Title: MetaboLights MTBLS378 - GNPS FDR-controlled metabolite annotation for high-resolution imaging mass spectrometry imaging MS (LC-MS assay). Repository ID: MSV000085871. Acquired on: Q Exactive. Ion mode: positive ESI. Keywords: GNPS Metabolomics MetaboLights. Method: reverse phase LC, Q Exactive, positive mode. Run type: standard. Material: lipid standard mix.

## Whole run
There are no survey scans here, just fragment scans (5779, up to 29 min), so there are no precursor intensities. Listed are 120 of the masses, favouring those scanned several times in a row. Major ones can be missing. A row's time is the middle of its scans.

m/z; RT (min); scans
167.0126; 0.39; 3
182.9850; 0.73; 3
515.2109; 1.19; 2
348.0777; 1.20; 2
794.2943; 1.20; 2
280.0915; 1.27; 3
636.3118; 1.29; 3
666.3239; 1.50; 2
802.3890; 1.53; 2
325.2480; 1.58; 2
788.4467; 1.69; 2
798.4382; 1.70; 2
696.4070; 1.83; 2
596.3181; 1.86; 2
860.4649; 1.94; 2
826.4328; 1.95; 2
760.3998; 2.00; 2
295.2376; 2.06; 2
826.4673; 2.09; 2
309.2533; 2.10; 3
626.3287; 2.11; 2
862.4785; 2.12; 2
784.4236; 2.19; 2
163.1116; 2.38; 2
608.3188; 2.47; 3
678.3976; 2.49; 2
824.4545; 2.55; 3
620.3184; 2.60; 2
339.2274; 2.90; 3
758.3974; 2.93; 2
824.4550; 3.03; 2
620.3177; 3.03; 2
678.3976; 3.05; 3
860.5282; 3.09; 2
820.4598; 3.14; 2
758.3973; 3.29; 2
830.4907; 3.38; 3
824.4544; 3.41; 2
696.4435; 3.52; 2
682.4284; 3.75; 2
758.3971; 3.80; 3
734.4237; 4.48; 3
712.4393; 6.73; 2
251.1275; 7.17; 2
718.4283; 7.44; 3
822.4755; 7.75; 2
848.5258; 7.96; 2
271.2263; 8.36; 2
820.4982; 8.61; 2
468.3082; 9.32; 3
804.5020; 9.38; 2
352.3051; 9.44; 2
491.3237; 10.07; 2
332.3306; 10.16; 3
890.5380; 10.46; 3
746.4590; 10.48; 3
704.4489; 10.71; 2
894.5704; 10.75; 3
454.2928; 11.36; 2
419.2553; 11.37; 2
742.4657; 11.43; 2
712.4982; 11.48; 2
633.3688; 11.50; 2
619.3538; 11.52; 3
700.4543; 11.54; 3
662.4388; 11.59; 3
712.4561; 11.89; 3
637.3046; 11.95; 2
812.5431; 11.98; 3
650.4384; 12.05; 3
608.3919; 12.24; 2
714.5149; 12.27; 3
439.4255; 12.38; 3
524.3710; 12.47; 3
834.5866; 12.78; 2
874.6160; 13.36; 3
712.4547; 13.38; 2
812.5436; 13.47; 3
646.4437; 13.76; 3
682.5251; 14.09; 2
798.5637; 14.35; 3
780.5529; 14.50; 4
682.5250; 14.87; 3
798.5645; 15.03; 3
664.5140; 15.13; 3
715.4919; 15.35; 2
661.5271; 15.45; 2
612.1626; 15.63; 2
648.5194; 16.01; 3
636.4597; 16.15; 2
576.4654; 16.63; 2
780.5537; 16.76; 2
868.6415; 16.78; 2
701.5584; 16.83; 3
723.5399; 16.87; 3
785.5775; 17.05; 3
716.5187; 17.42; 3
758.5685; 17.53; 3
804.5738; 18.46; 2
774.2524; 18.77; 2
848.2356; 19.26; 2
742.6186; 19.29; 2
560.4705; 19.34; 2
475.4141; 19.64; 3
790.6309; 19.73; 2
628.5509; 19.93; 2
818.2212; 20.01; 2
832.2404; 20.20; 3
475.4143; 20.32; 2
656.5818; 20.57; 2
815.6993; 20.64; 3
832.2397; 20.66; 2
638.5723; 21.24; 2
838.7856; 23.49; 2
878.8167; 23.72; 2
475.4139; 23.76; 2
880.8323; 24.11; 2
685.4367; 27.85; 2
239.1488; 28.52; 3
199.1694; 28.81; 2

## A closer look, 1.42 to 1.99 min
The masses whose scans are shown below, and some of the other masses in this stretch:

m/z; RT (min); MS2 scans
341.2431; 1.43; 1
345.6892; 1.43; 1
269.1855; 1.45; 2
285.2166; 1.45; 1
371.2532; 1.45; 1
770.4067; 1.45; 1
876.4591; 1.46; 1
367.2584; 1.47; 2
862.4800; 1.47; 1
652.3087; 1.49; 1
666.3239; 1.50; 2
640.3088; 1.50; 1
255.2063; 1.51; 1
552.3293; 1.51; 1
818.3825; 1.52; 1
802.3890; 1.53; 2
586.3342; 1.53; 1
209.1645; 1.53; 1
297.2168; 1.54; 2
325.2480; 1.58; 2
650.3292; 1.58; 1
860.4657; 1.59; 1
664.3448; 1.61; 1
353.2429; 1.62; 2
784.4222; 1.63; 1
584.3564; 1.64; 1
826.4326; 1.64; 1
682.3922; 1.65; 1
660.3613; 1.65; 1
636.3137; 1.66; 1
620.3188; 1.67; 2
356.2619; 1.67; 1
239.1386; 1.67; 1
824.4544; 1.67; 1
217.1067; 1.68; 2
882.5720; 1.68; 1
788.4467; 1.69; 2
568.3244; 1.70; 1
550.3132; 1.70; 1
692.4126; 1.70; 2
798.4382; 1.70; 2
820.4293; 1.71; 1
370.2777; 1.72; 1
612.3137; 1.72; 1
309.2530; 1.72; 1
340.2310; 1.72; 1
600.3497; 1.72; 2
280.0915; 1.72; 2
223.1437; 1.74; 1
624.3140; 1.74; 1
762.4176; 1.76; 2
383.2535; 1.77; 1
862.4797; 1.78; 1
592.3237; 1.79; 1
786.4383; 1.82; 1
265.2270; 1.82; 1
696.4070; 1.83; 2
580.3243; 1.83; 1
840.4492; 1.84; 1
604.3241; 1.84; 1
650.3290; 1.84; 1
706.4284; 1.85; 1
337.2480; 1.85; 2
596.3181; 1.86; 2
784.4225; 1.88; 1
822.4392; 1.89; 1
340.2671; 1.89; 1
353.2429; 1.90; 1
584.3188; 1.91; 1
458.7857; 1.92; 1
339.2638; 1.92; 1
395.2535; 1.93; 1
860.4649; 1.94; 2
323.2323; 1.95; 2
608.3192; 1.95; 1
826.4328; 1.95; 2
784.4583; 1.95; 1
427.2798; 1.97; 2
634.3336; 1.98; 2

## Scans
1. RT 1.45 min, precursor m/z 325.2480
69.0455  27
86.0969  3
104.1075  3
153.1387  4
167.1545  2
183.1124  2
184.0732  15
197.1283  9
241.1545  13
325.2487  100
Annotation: Low-mass fragments fit 167.1545 C10H19N2+, 153.1387 C9H17N2+, 104.1075 C5H14NO+, 86.0969 C5H12N+, 69.0455 C3H5N2+. No formula scored well. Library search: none.

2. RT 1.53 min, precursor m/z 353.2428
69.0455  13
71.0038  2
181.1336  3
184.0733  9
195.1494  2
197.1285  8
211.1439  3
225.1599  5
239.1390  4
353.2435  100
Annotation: Low-mass fragments fit 69.0455 C3H5N2+. No formula scored well. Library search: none.

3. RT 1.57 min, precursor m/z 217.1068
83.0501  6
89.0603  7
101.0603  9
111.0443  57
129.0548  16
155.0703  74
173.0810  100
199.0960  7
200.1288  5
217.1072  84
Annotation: Tentatively Lactone G (AA-DEG), O=C1CCCCC(=O)OCCOCCO1 (C10H16O5, [M+H]+).
Fragment ions:
m/z 83.0501 C5H7O+
m/z 89.0603 C4H9O2+
m/z 101.0603 C5H9O2+
m/z 111.0443 C6H7O2+
m/z 129.0548 C6H9O3+ (C4H8O2 lost)
m/z 155.0703 C8H11O3+ (C2H6O2 lost)
m/z 173.0810 C8H13O4+ (C2H4O lost)
m/z 217.1072 C10H17O5+ precursor
Candidates for C10H16O5 [M+H]+, with the chance of each:
Lactone G (AA-DEG), O=C1CCCCC(=O)OCCOCCO1 (0.61)
other (0.39)

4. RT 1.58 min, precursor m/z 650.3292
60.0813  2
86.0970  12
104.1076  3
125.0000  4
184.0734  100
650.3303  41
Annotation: Tentative composition C30H53NO12P+.
Fragment ions:
m/z 86.0970 C5H12N+
m/z 650.3303 C30H53NO12P+ precursor
Candidates, with the chance of each:
C=CC1(C)CC(=O)C2(O)C(C)(O1)C(OCC(COP(=O)(O)OCC[N+](C)(C)C)OC(C)=O)C(O)C1C(C)(C)CCC(O)C12C as [M]+ (0.26)
C=CC1(C)CC(=O)C2(O)C(C)(O1)C(OCC(COP(=O)([O-])OCC[N+](C)(C)C)OC(C)=O)C(O)C1C(C)(C)CCC(O)C12C as [M+H]+ (0.06)
other (0.68)

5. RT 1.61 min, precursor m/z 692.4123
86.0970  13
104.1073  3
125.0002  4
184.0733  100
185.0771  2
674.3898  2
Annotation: Likely formula C34H62NO11P ([M+H]+, ion C34H63NO11P+). Likely class: Glycerophospholipids.
Fragment ions:
m/z 86.0970 C5H12N+

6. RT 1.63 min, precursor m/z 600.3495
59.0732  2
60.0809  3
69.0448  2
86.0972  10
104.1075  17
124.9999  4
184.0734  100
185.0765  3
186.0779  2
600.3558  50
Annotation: Low-mass fragments fit 104.1075 C5H14NO+, 86.0972 C5H12N+. Commonly read as 104.1075 (choline), though other structures fit. No formula scored well. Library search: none.

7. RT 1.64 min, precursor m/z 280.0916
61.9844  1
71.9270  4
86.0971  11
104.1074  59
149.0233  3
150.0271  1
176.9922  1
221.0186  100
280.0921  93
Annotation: [M+Na]+ of C8H20NO6P: Glycero-3-phosphocholine, C[N+](C)(C)CCOP(=O)([O-])OCC(O)CO. Likely class: Glycerophospholipids.
Fragment ions:
m/z 86.0971 C5H12N+
m/z 104.1074 C5H14NO+ choline
m/z 221.0186 C5H11NaO6P+ (piece *CCOP(=O)([O-])OCC(O)CO)
m/z 280.0921 C8H20NNaO6P+ precursor
Candidates for C8H20NO6P [M+Na]+, with the chance of each:
Glycero-3-phosphocholine, C[N+](C)(C)CCOP(=O)([O-])OCC(O)CO (0.98)
other (0.02)

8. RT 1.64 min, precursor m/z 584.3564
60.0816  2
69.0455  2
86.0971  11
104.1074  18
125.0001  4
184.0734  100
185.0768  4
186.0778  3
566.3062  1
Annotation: Low-mass fragments fit 104.1074 C5H14NO+, 86.0971 C5H12N+. Commonly read as 104.1074 (choline), though other structures fit. No formula scored well. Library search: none.

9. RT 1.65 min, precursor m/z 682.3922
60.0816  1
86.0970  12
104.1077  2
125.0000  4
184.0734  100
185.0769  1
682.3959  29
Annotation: Low-mass fragments fit 86.0970 C5H12N+. Ranked ion formulas (unconfirmed): C37H57NNaO9+, score 0.33. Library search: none.

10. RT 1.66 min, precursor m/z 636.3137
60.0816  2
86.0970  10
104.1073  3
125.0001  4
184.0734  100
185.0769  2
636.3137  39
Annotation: Low-mass fragments fit 86.0970 C5H12N+. Ranked ion formulas (unconfirmed): C29H51NO12P+, score 0.63; C34H47NNaO9+, score 0.19. The first would be C29H50NO12P as [M+H]+. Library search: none.

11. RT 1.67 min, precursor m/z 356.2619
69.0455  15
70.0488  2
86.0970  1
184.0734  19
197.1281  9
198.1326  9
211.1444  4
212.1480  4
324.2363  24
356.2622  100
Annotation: Mass differences fit CH4O to 324.2363. Low-mass fragments fit 86.0970 C5H12N+, 69.0455 C3H5N2+. No formula scored well. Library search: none.

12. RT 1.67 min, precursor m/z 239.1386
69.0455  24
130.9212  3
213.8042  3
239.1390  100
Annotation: Likely formula C12H18N2O3 ([M+H]+, ion C12H19N2O3+).
Fragment ions:
m/z 69.0455 C3H5N2+
m/z 239.1390 C12H19N2O3+ precursor

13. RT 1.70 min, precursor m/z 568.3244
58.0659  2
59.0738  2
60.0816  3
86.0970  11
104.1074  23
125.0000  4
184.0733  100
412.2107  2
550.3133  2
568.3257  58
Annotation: Tentatively the lipid PC 18:1;O2 (C26H50NO10P, [M+H]+).
Fragment ions:
m/z 86.0970 C5H12N+
m/z 104.1074 C5H14NO+
m/z 568.3257 C26H51NO10P+ precursor

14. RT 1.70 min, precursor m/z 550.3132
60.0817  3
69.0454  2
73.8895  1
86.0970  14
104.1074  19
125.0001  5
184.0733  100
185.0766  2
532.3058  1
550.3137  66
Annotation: Ion formula C26H49NO9P+; adduct and structure open. Likely class: Glycerophospholipids.
Fragment ions:
m/z 86.0970 C5H12N+
m/z 104.1074 C5H14NO+
m/z 550.3137 C26H49NO9P+ precursor

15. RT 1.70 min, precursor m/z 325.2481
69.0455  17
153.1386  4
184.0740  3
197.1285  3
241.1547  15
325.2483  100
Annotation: Likely formula C18H32N2O3 ([M+H]+, ion C18H33N2O3+).
Fragment ions:
m/z 69.0455 C3H5N2+
m/z 153.1386 C9H17N2+
m/z 197.1285 C10H17N2O2+
m/z 241.1547 C12H21N2O3+ (C6H12 lost)
m/z 325.2483 C18H33N2O3+ precursor

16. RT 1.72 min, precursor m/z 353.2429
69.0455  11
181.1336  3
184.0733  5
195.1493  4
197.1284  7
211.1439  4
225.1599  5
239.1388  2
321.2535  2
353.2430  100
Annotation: Low-mass fragments fit 69.0455 C3H5N2+. No formula scored well. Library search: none.

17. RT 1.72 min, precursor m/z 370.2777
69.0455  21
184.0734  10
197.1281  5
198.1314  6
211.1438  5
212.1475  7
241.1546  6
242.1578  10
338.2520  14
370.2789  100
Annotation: Mass differences fit CH4O to 338.2520. Low-mass fragments fit 69.0455 C3H5N2+. No formula scored well. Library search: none.

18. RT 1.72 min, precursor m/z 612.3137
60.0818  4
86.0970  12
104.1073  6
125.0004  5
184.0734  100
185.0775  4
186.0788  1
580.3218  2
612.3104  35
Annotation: Low-mass fragments fit 104.1073 C5H14NO+, 86.0970 C5H12N+. No formula scored well. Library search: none.

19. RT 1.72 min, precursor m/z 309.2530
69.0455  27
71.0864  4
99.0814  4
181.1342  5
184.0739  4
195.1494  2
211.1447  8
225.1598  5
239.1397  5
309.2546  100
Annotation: Likely formula C18H32N2O2 ([M+H]+, ion C18H33N2O2+).
Fragment ions:
m/z 69.0455 C3H5N2+
m/z 71.0864 C5H11+
m/z 99.0814 C6H11O+
m/z 181.1342 C10H17N2O+
m/z 195.1494 C11H19N2O+
m/z 211.1447 C11H19N2O2+ (C7H14 lost)
m/z 225.1598 C12H21N2O2+ (C6H12 lost)
m/z 309.2546 C18H33N2O2+ precursor
Candidates for C18H32N2O2 [M+H]+, with the chance of each:
15-imidazol-1-ylpentadecanoic acid, O=C(O)CCCCCCCCCCCCCCn1ccnc1 (0.07)
tetradecyl imidazole-1-carboxylate, CCCCCCCCCCCCCCOC(=O)n1ccnc1 (0.05)
CCCCCCCOC(=O)CCCCCCCn1ccnc1 (in silico) (0.03)
other (0.85)

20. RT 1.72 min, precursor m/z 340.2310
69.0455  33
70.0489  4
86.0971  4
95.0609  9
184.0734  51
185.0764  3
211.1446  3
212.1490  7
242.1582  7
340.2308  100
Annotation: Low-mass fragments fit 95.0609 C5H7N2+, 86.0971 C5H12N+, 69.0455 C3H5N2+. No formula scored well. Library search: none.

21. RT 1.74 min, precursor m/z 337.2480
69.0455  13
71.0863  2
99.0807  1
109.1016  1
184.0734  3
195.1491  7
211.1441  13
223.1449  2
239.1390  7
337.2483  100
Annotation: Tentative composition C19H33N2O3+.
Fragment ions:
m/z 69.0455 C3H5N2+
m/z 71.0863 C5H11+
m/z 99.0807 C6H11O+
m/z 109.1016 C8H13+
m/z 195.1491 C11H19N2O+
m/z 211.1441 C11H19N2O2+
m/z 223.1449 C12H19N2O2+
m/z 337.2483 C19H33N2O3+ precursor

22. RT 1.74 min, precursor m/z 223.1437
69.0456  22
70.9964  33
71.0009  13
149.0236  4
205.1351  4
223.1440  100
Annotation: Tentative composition C12H19N2O2+.
Fragment ions:
m/z 69.0456 C3H5N2+
m/z 205.1351 C12H17N2O+ (H2O lost)
m/z 223.1440 C12H19N2O2+ precursor

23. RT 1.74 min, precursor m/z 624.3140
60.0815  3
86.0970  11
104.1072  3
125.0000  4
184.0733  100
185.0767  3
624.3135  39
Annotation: Tentative composition C28H51NO12P+.
Fragment ions:
m/z 86.0970 C5H12N+
m/z 624.3135 C28H51NO12P+ precursor

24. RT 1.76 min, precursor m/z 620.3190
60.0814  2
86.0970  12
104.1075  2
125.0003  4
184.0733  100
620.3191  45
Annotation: Low-mass fragments fit 86.0970 C5H12N+. Ranked ion formulas (unconfirmed): C29H51NO11P+, score 0.63; C34H47NNaO8+, score 0.34. The first would be C29H50NO11P as [M+H]+. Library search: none.

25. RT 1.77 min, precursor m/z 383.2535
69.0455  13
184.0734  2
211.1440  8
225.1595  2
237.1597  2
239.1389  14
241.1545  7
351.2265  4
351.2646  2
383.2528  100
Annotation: Low-mass fragments fit 69.0455 C3H5N2+. No formula scored well. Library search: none.

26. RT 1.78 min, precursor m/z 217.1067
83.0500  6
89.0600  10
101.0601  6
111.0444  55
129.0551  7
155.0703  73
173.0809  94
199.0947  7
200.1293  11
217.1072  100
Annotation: Tentatively Lactone G (AA-DEG), O=C1CCCCC(=O)OCCOCCO1 (C10H16O5, [M+H]+).
Fragment ions:
m/z 83.0500 C5H7O+
m/z 89.0600 C4H9O2+
m/z 101.0601 C5H9O2+
m/z 111.0444 C6H7O2+
m/z 129.0551 C6H9O3+ (C4H8O2 lost)
m/z 155.0703 C8H11O3+ (C2H6O2 lost)
m/z 173.0809 C8H13O4+ (C2H4O lost)
m/z 217.1072 C10H17O5+ precursor
Candidates for C10H16O5 [M+H]+, with the chance of each:
Lactone G (AA-DEG), O=C1CCCCC(=O)OCCOCCO1 (0.61)
other (0.39)

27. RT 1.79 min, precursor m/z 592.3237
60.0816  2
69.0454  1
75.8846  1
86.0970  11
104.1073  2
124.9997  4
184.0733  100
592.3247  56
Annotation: Low-mass fragments fit 86.0970 C5H12N+. Ranked ion formulas (unconfirmed): C28H51NO10P+, score 0.69; C33H47NNaO7+, score 0.13. The first would be C28H50NO10P as [M+H]+. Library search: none.

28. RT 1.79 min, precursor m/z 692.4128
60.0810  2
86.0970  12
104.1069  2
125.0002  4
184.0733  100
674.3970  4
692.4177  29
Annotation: Likely formula C34H62NO11P ([M+H]+, ion C34H63NO11P+). Likely class: Glycerophospholipids.
Fragment ions:
m/z 86.0970 C5H12N+
m/z 692.4177 C34H63NO11P+ precursor

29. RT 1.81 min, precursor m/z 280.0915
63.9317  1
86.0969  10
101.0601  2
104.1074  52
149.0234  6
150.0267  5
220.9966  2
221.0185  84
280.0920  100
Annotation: [M+Na]+ of C8H20NO6P: Glycero-3-phosphocholine, C[N+](C)(C)CCOP(=O)([O-])OCC(O)CO. Likely class: Glycerophospholipids.
Fragment ions:
m/z 86.0969 C5H12N+
m/z 104.1074 C5H14NO+ choline
m/z 221.0185 C5H11NaO6P+ (piece *CCOP(=O)([O-])OCC(O)CO)
m/z 280.0920 C8H20NNaO6P+ precursor
Candidates for C8H20NO6P [M+Na]+, with the chance of each:
Glycero-3-phosphocholine, C[N+](C)(C)CCOP(=O)([O-])OCC(O)CO (0.98)
other (0.02)

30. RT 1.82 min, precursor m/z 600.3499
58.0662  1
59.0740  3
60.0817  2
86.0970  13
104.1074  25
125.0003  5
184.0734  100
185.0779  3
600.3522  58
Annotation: Low-mass fragments fit 104.1074 C5H14NO+, 86.0970 C5H12N+. Commonly read as 104.1074 (choline), though other structures fit. No formula scored well. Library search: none.

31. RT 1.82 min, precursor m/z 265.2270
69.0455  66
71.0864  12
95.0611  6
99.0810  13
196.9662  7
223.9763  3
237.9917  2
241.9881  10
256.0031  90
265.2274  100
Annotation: Low-mass fragments fit 99.0810 C6H11O+, 95.0611 C5H7N2+, 71.0864 C5H11+, 69.0455 C3H5N2+. No formula scored well. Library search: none.

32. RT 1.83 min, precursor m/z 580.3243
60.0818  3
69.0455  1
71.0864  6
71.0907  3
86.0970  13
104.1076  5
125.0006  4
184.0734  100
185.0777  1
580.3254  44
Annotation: Tentatively the lipid PE 22:2;O2 (C27H50NO10P, [M+H]+).
Fragment ions:
m/z 71.0864 C5H11+
m/z 86.0970 C5H12N+
m/z 104.1076 C5H14NO+
m/z 580.3254 C27H51NO10P+ precursor

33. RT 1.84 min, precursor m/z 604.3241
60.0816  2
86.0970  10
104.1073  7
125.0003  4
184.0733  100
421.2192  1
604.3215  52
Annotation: Ranked ion formulas (unconfirmed): C29H51NO10P+, score 0.66; C34H47NNaO7+, score 0.09. The first would be C29H50NO10P as [M+H]+. If C29H51NO10P+: fragments: 104.1073 C5H14NO+, 86.0970 C5H12N+. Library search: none.

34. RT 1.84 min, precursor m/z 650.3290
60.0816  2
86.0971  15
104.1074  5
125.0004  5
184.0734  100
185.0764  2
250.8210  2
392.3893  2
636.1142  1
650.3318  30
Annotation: Tentative composition C30H53NO12P+.
Fragment ions:
m/z 86.0971 C5H12N+
m/z 104.1074 C5H14NO+
m/z 650.3318 C30H53NO12P+ precursor

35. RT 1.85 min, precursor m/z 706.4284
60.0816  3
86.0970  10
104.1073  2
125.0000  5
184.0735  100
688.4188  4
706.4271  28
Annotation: Tentative composition C35H65NO11P+.
Fragment ions:
m/z 86.0970 C5H12N+
m/z 706.4271 C35H65NO11P+ precursor

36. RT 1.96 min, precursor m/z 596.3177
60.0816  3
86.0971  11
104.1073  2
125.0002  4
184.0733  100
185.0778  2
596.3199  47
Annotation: Low-mass fragments fit 86.0971 C5H12N+. Ranked ion formulas (unconfirmed): C32H47NNaO8+, score 0.11. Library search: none.

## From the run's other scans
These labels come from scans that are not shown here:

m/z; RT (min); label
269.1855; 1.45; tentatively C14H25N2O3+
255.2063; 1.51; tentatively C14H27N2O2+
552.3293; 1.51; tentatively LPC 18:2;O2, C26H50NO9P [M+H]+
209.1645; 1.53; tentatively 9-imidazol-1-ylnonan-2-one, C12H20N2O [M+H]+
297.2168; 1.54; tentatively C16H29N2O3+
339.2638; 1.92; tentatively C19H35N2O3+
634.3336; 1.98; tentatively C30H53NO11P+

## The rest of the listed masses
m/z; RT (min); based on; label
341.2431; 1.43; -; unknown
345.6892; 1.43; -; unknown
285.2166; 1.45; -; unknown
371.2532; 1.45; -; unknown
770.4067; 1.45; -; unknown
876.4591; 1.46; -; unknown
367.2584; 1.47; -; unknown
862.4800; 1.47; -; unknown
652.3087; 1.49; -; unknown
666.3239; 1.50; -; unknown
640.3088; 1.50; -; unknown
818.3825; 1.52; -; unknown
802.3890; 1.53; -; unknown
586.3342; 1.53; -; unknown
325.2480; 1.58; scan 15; probably C18H32N2O3 [M+H]+
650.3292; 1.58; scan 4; tentatively C30H53NO12P+
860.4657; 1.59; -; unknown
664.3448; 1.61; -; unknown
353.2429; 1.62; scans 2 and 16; unknown
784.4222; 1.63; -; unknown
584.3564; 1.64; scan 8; unknown
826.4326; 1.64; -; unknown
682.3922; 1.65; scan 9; unknown
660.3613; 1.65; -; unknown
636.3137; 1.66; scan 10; unknown
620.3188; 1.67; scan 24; unknown
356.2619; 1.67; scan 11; unknown
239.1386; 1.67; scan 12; probably C12H18N2O3 [M+H]+
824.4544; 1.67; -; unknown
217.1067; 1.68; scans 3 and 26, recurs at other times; tentatively Lactone G (AA-DEG), C10H16O5 [M+H]+, usually a lab contaminant (perhaps background, or a peak's tail)
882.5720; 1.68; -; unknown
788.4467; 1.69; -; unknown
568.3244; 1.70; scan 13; tentatively PC 18:1;O2, C26H50NO10P [M+H]+
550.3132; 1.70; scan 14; C26H49NO9P+
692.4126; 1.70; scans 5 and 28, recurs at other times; probably C34H62NO11P [M+H]+ (perhaps background, or a peak's tail)
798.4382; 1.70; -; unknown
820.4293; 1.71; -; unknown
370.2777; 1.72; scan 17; unknown
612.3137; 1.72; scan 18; unknown
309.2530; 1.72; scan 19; probably C18H32N2O2 [M+H]+
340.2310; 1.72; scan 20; unknown
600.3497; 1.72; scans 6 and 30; unknown
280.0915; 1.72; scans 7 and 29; Glycero-3-phosphocholine, C8H20NO6P [M+Na]+
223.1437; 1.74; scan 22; tentatively C12H19N2O2+
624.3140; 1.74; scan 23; tentatively C28H51NO12P+
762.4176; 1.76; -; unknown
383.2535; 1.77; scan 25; unknown
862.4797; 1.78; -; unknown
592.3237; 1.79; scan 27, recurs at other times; unknown (perhaps background, or a peak's tail)
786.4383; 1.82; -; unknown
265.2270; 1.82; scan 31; unknown
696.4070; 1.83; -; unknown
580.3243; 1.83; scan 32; tentatively PE 22:2;O2, C27H50NO10P [M+H]+
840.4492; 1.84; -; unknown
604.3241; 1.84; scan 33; unknown
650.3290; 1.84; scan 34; tentatively C30H53NO12P+
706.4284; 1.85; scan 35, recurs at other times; tentatively C35H65NO11P+ (perhaps background, or a peak's tail)
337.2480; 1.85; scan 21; tentatively C19H33N2O3+
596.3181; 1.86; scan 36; unknown
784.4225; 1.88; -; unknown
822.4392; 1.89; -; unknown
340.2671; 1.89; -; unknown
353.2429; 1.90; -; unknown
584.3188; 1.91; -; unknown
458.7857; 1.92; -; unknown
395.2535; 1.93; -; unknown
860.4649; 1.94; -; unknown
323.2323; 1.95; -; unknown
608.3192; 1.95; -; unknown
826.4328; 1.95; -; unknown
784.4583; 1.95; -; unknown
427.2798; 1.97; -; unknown